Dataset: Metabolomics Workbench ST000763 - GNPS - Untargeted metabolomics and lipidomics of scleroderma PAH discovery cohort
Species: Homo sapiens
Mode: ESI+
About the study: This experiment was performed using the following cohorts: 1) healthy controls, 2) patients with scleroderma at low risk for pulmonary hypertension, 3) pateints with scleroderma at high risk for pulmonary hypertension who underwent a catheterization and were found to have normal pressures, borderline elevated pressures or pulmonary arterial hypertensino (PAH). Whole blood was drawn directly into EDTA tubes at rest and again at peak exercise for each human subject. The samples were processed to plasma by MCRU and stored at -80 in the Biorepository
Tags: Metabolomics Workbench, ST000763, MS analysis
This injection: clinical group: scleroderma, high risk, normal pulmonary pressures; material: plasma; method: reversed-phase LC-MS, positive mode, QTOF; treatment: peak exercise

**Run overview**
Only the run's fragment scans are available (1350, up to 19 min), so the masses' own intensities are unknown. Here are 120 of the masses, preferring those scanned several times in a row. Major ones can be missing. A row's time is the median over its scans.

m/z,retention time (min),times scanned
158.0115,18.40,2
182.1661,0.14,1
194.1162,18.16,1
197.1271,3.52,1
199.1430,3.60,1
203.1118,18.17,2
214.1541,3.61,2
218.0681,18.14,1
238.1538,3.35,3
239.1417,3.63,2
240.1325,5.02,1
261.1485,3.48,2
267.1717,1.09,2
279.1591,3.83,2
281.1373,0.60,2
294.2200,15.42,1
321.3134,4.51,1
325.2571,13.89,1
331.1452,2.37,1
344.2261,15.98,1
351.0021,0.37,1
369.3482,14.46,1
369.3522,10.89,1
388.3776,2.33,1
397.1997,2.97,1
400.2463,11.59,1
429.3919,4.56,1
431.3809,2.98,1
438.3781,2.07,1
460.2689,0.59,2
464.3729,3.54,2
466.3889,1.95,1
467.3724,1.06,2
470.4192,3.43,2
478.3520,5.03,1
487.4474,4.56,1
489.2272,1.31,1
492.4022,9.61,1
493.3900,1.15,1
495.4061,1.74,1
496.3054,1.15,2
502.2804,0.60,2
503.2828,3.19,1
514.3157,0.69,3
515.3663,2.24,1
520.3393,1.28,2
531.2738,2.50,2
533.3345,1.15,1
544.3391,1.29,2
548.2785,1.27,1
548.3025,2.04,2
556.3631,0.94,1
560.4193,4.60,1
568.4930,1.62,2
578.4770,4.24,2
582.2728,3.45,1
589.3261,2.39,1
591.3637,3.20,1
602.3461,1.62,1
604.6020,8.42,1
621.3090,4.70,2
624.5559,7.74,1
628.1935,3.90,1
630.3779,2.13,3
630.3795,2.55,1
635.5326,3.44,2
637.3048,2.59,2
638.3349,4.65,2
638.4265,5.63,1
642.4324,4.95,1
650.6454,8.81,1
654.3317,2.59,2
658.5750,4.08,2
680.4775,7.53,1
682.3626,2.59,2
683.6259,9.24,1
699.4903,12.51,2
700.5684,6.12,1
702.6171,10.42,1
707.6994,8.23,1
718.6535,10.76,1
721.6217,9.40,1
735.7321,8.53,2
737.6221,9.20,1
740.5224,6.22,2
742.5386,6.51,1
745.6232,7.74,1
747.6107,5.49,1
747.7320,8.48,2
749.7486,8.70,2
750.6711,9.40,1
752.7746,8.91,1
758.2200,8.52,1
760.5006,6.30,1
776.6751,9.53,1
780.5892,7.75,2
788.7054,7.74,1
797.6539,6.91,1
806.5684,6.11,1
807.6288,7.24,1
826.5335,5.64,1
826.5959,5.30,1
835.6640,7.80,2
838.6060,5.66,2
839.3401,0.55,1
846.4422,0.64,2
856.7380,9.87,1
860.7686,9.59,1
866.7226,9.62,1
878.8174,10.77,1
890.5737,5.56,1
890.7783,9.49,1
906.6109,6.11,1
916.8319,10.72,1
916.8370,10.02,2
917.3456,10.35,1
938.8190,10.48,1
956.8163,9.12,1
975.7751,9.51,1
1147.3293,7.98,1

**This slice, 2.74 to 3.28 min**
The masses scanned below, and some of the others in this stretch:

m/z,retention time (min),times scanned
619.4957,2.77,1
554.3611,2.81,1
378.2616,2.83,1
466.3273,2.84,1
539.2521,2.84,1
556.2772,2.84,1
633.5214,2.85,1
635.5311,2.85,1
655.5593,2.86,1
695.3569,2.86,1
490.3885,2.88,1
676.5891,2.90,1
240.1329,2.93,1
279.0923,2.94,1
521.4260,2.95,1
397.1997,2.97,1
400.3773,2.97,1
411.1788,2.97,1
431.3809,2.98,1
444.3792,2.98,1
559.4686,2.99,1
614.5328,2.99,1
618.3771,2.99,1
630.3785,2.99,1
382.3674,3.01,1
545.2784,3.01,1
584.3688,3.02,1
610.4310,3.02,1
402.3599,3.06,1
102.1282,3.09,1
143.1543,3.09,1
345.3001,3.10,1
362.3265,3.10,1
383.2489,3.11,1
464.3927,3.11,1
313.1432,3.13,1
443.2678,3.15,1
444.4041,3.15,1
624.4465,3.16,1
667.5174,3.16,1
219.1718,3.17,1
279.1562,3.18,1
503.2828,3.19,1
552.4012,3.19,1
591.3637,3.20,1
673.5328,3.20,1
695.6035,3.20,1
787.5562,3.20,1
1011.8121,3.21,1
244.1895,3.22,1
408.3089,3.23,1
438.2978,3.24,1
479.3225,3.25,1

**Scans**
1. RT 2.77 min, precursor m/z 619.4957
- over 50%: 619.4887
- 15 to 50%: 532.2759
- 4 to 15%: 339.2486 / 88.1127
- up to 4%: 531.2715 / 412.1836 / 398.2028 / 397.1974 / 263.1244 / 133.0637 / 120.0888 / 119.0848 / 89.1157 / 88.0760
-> Low-mass fragments fit 119.0848 C9H11+, 88.1127 C5H14N+, 88.0760 C4H10NO+.

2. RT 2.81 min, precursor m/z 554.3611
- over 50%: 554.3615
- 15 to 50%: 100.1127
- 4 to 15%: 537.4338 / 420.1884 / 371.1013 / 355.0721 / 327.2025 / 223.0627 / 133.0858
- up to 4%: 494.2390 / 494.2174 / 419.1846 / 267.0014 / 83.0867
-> Likely siloxane background ion. A better scan would help confirm this.

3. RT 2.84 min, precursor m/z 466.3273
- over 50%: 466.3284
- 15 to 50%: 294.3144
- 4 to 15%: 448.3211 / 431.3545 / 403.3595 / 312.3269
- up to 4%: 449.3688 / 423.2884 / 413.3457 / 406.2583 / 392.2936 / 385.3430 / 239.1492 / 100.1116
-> Likely formula C23H48NO6P ([M+H]+, ion C23H49NO6P+). Likely class: Glycerophospholipids. A better scan would help confirm this.
Structure candidates for C23H48NO6P [M+H]+, most likely first: 9% CCCCCCCCC=CCCCCCCCCNCCOP(=O)(O)OCC(O)CO (in silico); 5% CCCCCCCCC=CCCCCCCCCC(CN)OP(=O)(O)OCC(O)CO; 86% other
Annotated peaks: m/z 100.1116 C6H14N+; m/z 294.3144 C20H40N+ loss of C3H9O6P; m/z 312.3269 C20H42NO+ loss of C3H7O5P; m/z 392.2936 C20H43NO4P+ loss of C3H6O2; m/z 423.2884 C21H44O6P+ loss of C2H5N; m/z 466.3284 precursor

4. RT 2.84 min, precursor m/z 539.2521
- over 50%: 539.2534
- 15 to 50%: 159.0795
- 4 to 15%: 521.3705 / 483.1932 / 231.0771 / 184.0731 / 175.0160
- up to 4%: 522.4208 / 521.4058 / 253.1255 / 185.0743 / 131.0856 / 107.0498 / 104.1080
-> Low-mass fragments fit 131.0856 C10H11+, 107.0498 C7H7O+.

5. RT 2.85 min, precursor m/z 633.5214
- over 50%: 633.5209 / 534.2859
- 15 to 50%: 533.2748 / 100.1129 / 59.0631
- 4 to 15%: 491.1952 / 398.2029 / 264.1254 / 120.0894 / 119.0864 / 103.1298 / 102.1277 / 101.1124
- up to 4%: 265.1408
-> Low-mass fragments fit 119.0864 C9H11+, 102.1277 C6H16N+, 100.1129 C6H14N+.

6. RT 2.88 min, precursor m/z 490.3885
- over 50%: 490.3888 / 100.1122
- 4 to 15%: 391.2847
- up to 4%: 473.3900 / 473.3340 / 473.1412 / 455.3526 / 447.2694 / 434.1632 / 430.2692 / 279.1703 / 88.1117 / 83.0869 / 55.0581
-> Best ion formula, uncertain: C30H52NO4+. A better scan would help confirm this.
Annotated peaks: m/z 100.1122 C6H14N+; m/z 391.2847 C24H39O4+ loss of C6H13N; m/z 455.3526 C30H47O3+ loss of H2O + NH3; m/z 490.3888 precursor

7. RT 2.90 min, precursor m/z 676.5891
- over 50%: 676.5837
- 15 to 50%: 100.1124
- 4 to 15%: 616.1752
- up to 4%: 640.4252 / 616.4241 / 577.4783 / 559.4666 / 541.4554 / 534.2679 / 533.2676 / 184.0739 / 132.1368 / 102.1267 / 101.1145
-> Low-mass fragments fit 102.1267 C6H16N+, 100.1124 C6H14N+.

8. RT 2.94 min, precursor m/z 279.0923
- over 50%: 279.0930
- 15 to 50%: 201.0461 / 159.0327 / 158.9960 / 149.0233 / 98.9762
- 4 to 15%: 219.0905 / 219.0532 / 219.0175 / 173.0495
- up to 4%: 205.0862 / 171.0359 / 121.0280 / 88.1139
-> Composition C18H16OP+; not identified further. Much of the strong signal is not assigned to this ion.

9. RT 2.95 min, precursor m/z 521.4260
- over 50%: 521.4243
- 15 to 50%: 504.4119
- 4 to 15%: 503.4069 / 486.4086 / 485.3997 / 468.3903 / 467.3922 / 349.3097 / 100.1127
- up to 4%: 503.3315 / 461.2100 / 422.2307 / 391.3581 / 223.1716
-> Neutral losses: 3 H2O to 467.3922. Low-mass fragments fit 100.1127 C6H14N+.

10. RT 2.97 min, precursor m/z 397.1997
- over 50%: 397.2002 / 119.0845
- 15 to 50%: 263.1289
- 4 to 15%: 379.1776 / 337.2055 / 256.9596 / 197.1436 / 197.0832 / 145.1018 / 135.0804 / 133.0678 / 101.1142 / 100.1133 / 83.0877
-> Composition C24H29O5+; not identified further. A better scan would help confirm this.
Annotated peaks: m/z 119.0845 C9H11+; m/z 135.0804 C9H11O+; m/z 145.1018 C11H13+; m/z 263.1289 C15H19O4+ loss of C9H10O; m/z 397.2002 precursor

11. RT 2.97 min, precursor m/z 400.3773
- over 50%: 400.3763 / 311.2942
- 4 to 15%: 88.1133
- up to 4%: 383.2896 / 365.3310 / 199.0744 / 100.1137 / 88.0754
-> Best ion formula, uncertain: C24H50NO3+.
Structure candidates for C24H50NO3 [M]+, most likely first: 14% 2-hydroxyethyl-dimethyl-(2-octadecanoyloxyethyl)azanium, CCCCCCCCCCCCCCCCCC(=O)OCC[N+](C)(C)CCO; 86% other
Annotated peaks: m/z 88.0754 C4H10NO+; m/z 311.2942 C20H39O2+ loss of C4H11NO; m/z 400.3763 precursor

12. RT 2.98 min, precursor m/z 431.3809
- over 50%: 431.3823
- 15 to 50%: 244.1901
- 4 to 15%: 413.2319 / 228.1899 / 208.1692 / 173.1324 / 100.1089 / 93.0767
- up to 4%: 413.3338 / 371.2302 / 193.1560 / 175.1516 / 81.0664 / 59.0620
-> Low-mass fragments fit 173.1324 C13H17+.

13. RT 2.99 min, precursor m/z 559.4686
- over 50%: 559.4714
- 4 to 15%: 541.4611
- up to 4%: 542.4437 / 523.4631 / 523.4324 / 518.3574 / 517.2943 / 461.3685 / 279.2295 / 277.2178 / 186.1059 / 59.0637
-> Candidate ion formulas, none certain: C31H64ClN4O2+ 0.20. Neutral losses: NH3 to 542.4437.

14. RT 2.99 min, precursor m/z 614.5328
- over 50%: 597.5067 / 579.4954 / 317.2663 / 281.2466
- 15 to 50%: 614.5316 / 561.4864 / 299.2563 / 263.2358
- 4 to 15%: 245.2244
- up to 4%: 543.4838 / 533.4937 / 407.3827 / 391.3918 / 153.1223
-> Likely formula C36H68O6 ([M+NH4]+, ion C36H72NO6+).
Annotated peaks: m/z 245.2244 C18H29+; m/z 263.2358 C18H31O+; m/z 281.2466 C18H33O2+; m/z 299.2563 C18H35O3+; m/z 317.2663 C18H37O4+; m/z 561.4864 C36H65O4+ loss of 2 H2O + NH3; m/z 579.4954 C36H67O5+ loss of H2O + NH3; m/z 597.5067 C36H69O6+ loss of NH3; m/z 614.5316 precursor

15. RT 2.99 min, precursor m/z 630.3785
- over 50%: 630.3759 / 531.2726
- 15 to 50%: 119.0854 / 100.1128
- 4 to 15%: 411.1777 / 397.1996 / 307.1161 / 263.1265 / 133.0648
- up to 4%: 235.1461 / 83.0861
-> Candidate ion formulas, none certain: C39H52NO6+ 0.22; C32H57NO9P+ 0.12. Low-mass fragments fit 119.0854 C9H11+, 100.1128 C6H14N+.

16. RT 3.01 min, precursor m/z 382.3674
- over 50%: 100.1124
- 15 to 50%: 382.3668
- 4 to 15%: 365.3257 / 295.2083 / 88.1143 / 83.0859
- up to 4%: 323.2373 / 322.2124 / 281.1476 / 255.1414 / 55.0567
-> Best ion formula, uncertain: C24H48NO2+. A better scan would help confirm this.
Annotated peaks: m/z 83.0859 C6H11+; m/z 100.1124 C6H14N+; m/z 382.3668 precursor

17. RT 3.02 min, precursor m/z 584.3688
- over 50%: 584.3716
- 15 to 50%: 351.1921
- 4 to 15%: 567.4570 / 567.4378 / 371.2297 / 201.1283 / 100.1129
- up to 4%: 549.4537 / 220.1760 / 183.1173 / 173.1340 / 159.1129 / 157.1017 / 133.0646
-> Low-mass fragments fit 157.1017 C12H13+, 100.1129 C6H14N+.

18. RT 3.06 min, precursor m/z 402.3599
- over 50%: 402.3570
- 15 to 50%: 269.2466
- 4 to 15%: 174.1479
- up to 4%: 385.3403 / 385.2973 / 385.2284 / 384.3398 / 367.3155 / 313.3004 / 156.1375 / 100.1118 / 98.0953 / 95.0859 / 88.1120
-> Best ion formula, uncertain: C23H48NO4+. A better scan would help confirm this.
Annotated peaks: m/z 88.1120 C5H14N+; m/z 95.0859 C7H11+; m/z 98.0953 C6H12N+; m/z 100.1118 C6H14N+; m/z 156.1375 C9H18NO+; m/z 174.1479 C9H20NO2+; m/z 269.2466 C17H33O2+ loss of C6H15NO2; m/z 402.3570 precursor

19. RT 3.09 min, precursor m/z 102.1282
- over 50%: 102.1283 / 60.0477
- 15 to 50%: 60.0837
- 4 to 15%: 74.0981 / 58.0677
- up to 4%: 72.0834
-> Best ion formula, uncertain: C6H16N+.

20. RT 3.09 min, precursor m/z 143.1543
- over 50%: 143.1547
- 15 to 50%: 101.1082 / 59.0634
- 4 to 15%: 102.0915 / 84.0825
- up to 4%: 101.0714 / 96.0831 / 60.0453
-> Likely formula C8H18N2 ([M+H]+, ion C8H19N2+).

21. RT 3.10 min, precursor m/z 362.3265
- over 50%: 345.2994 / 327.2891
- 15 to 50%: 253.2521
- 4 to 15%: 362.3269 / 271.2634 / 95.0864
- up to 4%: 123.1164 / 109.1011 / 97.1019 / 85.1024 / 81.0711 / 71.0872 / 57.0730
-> Probably MG 17:0, C20H40O4, as [M+NH4]+.
Annotated peaks: m/z 95.0864 C7H11+; m/z 253.2521 C17H33O+; m/z 271.2634 C17H35O2+ loss of C3H9NO2; m/z 327.2891 C20H39O3+ loss of H2O + NH3; m/z 345.2994 C20H41O4+ loss of NH3; m/z 362.3269 precursor

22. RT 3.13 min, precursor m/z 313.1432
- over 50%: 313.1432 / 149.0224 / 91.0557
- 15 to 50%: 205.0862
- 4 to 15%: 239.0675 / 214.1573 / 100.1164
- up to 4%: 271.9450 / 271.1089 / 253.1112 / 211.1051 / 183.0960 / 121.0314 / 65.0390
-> Likely Benzyl butyl phthalate, CCCCOC(=O)c1ccccc1C(=O)OCc1ccccc1 or a close isomer (C19H20O4, [M+H]+). A better scan would help confirm this.
Annotated peaks: m/z 149.0224 C8H5O3+ loss of C11H16O; m/z 205.0862 C12H13O3+ loss of C7H8O; m/z 313.1432 precursor

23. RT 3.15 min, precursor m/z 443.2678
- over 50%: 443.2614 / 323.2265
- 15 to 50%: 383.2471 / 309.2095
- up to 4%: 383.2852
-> Candidate ion formulas, none certain: C21H39N4O4S+ 0.14. Neutral losses: C2H4O2 to 383.2471.

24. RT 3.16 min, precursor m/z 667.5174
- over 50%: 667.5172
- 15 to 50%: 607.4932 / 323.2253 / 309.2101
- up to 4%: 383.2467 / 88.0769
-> Candidate ion formulas, none certain: C36H77O6P2+ 0.17. Neutral losses: C2H4O2 to 607.4932.

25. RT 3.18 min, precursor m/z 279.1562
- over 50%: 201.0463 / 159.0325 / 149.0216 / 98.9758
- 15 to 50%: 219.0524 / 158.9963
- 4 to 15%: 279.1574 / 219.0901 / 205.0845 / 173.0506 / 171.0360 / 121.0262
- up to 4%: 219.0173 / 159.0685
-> Probably not a sample metabolite as such: calcium adduct ion, CaC10H27N2O4+.

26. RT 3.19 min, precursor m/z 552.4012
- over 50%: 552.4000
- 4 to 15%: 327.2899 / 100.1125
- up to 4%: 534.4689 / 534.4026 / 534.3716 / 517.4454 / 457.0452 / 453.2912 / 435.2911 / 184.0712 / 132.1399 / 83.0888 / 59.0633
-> Tentatively the lipid LPC 20:0 or its isomer PC O-20:0 (C28H58NO7P, [M+H]+). A better scan would help confirm this.
Annotated peaks: m/z 100.1125 C6H14N+; m/z 327.2899 C20H39O3+; m/z 552.4000 precursor

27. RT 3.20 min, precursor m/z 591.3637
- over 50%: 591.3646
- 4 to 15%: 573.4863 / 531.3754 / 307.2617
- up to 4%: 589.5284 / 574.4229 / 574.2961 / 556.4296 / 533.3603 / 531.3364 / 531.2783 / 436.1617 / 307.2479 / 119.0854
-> Low-mass fragments fit 119.0854 C9H11+.

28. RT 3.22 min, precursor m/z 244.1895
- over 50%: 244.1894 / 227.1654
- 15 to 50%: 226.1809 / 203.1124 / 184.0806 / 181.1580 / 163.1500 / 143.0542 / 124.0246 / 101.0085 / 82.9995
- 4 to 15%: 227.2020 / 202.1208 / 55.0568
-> Best ion formula, uncertain: C13H26NO3+. A better scan would help confirm this.

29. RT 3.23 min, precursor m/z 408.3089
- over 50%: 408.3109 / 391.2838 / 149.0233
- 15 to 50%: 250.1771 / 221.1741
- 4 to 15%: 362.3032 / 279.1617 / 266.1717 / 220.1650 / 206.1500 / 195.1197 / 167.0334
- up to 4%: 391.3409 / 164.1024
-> Likely formula C24H38O4 ([M+NH4]+, ion C24H42NO4+). Likely class: Benzene and substituted derivatives.
Annotated peaks: m/z 149.0233 C8H5O3+; m/z 167.0334 C8H7O4+; m/z 221.1741 C11H25O4+ loss of C13H17N; m/z 362.3032 C23H40NO2+ loss of CH2O2; m/z 391.2838 C24H39O4+ loss of NH3; m/z 408.3109 precursor

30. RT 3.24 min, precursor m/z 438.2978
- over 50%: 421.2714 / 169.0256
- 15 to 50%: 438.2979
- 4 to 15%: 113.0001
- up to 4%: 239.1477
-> Candidate ion formulas, none certain: C21H45NO6P+ 0.82. Assuming C21H45NO6P+: assigned product ions: 421.2714 C21H42O6P+, 169.0256 C4H10O5P+, 113.0001 CH6O4P+. Neutral losses: NH3 to 421.2714.

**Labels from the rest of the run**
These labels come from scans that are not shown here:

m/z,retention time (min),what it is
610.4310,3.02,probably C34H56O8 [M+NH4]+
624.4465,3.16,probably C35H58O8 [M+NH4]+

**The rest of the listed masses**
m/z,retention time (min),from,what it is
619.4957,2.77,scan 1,unassigned
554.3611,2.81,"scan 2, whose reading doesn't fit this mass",unassigned
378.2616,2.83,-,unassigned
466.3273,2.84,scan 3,probably C23H48NO6P [M+H]+
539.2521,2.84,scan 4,unassigned
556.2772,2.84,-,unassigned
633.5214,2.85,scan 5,unassigned
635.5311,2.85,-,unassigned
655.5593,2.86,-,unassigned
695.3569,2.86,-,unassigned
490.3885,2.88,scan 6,tentatively C30H52NO4+
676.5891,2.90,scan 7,unassigned
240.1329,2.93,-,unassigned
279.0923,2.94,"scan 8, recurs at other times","probably C18H16OP+ (the spectrum may be mixed) (perhaps background, or a peak's tail)"
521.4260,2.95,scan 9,unassigned
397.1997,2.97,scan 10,probably C24H29O5+
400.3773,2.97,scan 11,tentatively C24H50NO3+
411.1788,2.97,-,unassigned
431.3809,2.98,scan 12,unassigned
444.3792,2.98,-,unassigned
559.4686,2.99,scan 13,unassigned
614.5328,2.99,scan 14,probably C36H68O6 [M+NH4]+
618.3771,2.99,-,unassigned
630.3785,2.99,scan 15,unassigned
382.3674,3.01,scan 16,tentatively C24H48NO2+
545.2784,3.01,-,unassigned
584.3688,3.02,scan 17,unassigned
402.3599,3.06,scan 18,tentatively C23H48NO4+
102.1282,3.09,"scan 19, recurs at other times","tentatively C6H16N+ (perhaps background, or a peak's tail)"
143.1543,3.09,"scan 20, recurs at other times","probably C8H18N2 [M+H]+ (perhaps background, or a peak's tail)"
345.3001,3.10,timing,probably [M+H]+ of the molecule that gives 362.3265 (likely MG 17:0)
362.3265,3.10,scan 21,"likely MG 17:0, C20H40O4 [M+NH4]+"
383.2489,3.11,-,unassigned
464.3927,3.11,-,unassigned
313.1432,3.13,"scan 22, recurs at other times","likely Benzyl butyl phthalate or an isomer, C19H20O4 [M+H]+, usually a lab contaminant (perhaps background, or a peak's tail)"
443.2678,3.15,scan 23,unassigned
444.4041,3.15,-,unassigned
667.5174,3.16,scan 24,unassigned
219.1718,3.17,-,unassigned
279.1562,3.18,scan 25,probably a calcium adduct ion
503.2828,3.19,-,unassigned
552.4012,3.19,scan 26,"tentatively LPC 20:0 or its isomer PC O-20:0, C28H58NO7P [M+H]+, often an added standard"
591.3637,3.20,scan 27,unassigned
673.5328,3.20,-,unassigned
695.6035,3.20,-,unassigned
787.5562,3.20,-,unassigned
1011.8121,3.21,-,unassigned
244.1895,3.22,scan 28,tentatively C13H26NO3+
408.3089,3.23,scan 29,probably C24H38O4 [M+NH4]+
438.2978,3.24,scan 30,unassigned
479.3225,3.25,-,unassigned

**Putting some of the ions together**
- At 3.10 min, 2 masses probably come from one molecule, likely MG 17:0 (C20H40O4): 362.3265 [M+NH4]+ and 345.3001 [M+H]+.